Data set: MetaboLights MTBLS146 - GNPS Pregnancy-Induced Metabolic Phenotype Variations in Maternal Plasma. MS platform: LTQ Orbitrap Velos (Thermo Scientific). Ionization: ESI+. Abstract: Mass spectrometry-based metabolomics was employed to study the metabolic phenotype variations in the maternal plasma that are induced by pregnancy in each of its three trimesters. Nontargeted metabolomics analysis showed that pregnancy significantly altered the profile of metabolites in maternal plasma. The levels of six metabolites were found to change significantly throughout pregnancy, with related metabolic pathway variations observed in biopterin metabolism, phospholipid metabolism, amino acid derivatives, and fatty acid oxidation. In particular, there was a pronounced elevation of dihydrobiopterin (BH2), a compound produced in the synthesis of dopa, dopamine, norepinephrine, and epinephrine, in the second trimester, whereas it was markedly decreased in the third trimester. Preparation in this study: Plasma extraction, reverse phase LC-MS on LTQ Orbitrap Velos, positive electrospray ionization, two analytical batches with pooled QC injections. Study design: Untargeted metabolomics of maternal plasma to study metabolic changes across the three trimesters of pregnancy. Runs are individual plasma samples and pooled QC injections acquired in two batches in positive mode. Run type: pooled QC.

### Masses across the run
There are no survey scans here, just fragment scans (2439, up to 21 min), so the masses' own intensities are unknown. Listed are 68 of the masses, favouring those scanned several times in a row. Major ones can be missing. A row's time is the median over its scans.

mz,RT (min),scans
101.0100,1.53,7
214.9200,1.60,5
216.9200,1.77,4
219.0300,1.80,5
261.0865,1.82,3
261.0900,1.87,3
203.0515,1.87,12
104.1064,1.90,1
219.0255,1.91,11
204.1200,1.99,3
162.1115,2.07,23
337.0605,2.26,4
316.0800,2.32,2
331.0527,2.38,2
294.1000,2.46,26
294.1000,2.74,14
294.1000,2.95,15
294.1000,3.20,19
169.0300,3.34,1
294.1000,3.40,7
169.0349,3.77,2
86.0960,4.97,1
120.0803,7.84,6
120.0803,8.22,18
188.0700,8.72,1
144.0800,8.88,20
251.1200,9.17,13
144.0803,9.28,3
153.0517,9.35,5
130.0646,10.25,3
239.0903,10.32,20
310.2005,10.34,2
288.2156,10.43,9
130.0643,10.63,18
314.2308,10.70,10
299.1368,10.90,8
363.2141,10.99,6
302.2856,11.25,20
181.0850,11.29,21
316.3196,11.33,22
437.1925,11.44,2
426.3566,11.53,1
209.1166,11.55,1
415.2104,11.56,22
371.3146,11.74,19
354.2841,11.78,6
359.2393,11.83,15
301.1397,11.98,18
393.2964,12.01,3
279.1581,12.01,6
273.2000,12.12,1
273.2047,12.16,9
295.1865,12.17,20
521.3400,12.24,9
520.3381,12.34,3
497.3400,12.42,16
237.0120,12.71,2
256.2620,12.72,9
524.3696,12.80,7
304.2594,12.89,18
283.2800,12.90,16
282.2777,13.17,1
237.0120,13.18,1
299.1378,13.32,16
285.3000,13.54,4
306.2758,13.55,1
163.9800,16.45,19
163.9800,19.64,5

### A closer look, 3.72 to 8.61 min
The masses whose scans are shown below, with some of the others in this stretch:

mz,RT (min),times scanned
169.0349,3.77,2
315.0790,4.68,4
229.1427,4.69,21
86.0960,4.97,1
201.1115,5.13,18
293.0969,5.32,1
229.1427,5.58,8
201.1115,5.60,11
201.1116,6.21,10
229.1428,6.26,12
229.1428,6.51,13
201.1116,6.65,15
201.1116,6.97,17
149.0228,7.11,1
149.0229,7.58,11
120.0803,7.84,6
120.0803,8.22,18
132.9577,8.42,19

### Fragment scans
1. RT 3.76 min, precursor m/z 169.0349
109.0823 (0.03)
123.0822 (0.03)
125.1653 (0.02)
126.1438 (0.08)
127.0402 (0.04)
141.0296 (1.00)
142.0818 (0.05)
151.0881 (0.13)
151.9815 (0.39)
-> Ion formula C5H5N4O3+; adduct and structure open. This scan alone may not settle the call.

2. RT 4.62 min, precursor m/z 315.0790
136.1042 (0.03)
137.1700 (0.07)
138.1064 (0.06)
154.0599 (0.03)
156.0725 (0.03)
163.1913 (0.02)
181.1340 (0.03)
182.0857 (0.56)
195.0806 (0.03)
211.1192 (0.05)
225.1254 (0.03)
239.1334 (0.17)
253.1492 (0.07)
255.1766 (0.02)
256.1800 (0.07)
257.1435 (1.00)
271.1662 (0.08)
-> Ion formula probably C10H16N2NaO8+. This scan alone may not settle the call. Much of the strong signal is not assigned to this ion.

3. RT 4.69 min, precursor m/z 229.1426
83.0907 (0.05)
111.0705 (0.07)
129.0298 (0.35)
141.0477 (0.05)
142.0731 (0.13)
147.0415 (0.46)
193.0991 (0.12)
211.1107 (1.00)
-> Ion formula probably C12H21O4+. This scan alone may not settle the call. Much of the strong signal is not assigned to this ion.

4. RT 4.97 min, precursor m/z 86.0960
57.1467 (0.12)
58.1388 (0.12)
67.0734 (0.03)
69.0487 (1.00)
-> Ion formula probably C5H12N+. This scan alone may not settle the call. Much of the strong signal is not assigned to this ion.

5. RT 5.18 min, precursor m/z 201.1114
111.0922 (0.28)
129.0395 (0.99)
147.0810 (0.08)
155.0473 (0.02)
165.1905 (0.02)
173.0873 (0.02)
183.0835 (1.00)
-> Ion formula probably C10H17O4+. This scan alone may not settle the call. Much of the strong signal is not assigned to this ion.

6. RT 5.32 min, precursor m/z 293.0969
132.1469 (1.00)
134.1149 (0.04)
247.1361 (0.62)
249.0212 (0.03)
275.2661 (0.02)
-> Ion formula probably C10H17N2O8+. This ion alone may not settle the call. Much of the strong signal is not assigned to this ion.

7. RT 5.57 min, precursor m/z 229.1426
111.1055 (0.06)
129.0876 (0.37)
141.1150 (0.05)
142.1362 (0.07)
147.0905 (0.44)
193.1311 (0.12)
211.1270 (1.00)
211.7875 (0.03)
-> Ion formula probably C12H21O4+. This scan alone may not settle the call. Much of the strong signal is not assigned to this ion.

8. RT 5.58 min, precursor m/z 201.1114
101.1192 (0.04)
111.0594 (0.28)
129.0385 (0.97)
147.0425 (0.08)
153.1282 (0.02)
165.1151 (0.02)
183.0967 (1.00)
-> Ion formula probably C10H17O4+. This scan alone may not settle the call. Much of the strong signal is not assigned to this ion.

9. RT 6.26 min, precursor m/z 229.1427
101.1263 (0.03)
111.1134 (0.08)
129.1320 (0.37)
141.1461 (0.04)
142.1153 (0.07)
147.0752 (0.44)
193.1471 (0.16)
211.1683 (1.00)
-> Ion formula probably C12H21O4+. This scan alone may not settle the call. Much of the strong signal is not assigned to this ion.

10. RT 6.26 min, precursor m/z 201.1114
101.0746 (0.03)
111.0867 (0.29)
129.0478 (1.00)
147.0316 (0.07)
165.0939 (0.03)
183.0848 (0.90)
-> Ion formula probably C10H17O4+. This scan alone may not settle the call. Much of the strong signal is not assigned to this ion.

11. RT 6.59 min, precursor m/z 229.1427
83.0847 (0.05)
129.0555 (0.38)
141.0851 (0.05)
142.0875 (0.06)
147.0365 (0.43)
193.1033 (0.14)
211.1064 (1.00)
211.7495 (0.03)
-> Ion formula probably C12H21O4+. This scan alone may not settle the call. Much of the strong signal is not assigned to this ion.

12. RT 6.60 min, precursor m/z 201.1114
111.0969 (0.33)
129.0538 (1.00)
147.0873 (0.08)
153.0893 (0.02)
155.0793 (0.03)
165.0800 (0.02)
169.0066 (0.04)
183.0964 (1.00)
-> Ion formula probably C10H17O4+. This scan alone may not settle the call. Much of the strong signal is not assigned to this ion.

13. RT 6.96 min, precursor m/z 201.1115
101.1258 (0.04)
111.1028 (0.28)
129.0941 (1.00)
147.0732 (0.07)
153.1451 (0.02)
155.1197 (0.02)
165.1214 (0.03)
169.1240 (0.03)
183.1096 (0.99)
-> Ion formula probably C10H17O4+. This scan alone may not settle the call. Much of the strong signal is not assigned to this ion.

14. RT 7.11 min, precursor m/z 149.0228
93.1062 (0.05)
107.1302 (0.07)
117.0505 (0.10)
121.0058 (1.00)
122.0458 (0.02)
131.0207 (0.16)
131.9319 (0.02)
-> Ion formula probably C8H5O3+. This scan alone may not settle the call. Much of the strong signal is not assigned to this ion.

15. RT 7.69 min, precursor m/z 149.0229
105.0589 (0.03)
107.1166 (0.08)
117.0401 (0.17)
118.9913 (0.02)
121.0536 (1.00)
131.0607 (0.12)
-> Ion formula probably C8H5O3+. This scan alone may not settle the call. Much of the strong signal is not assigned to this ion.

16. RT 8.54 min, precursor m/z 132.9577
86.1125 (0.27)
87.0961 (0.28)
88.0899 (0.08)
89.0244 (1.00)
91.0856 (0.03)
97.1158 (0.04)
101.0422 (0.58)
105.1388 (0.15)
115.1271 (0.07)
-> Reads as inorganic or metal-containing ion. This scan alone may not settle the call.

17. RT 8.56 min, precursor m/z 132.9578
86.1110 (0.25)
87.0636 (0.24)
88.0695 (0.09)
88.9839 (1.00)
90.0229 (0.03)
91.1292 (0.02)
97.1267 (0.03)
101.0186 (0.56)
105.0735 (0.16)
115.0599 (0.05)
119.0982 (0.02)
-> Reads as inorganic or metal-containing ion. This scan alone may not settle the call.

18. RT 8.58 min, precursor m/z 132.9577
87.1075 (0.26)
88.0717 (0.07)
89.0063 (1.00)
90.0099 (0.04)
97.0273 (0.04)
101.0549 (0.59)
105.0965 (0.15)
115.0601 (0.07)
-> Reads as inorganic or metal-containing ion. This scan alone may not settle the call.

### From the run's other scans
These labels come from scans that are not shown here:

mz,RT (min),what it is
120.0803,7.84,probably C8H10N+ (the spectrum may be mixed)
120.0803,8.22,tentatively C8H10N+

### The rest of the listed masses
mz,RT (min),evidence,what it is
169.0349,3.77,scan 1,probably C5H5N4O3+
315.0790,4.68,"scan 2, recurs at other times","tentatively C10H16N2NaO8+ (the spectrum may be mixed) (perhaps background, or a peak's tail)"
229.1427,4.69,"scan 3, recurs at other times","tentatively C12H21O4+ (the spectrum may be mixed) (perhaps background, or a peak's tail)"
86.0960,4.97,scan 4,tentatively C5H12N+ (the spectrum may be mixed)
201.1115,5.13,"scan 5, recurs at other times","tentatively C10H17O4+ (the spectrum may be mixed) (perhaps background, or a peak's tail)"
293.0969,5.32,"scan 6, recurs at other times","tentatively C10H17N2O8+ (the spectrum may be mixed) (perhaps background, or a peak's tail)"
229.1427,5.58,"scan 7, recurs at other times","tentatively C12H21O4+ (the spectrum may be mixed) (perhaps background, or a peak's tail)"
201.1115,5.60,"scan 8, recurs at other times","tentatively C10H17O4+ (the spectrum may be mixed) (perhaps background, or a peak's tail)"
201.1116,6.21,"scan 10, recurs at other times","tentatively C10H17O4+ (the spectrum may be mixed) (perhaps background, or a peak's tail)"
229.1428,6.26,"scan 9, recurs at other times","tentatively C12H21O4+ (the spectrum may be mixed) (perhaps background, or a peak's tail)"
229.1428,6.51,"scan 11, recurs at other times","tentatively C12H21O4+ (the spectrum may be mixed) (perhaps background, or a peak's tail)"
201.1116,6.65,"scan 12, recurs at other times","tentatively C10H17O4+ (the spectrum may be mixed) (perhaps background, or a peak's tail)"
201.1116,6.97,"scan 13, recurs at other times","tentatively C10H17O4+ (the spectrum may be mixed) (perhaps background, or a peak's tail)"
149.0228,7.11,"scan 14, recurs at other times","tentatively C8H5O3+ (the spectrum may be mixed) (perhaps background, or a peak's tail)"
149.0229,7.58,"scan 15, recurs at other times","tentatively C8H5O3+ (the spectrum may be mixed) (perhaps background, or a peak's tail)"
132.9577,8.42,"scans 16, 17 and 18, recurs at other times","probably an inorganic or metal-containing ion (perhaps background, or a peak's tail)"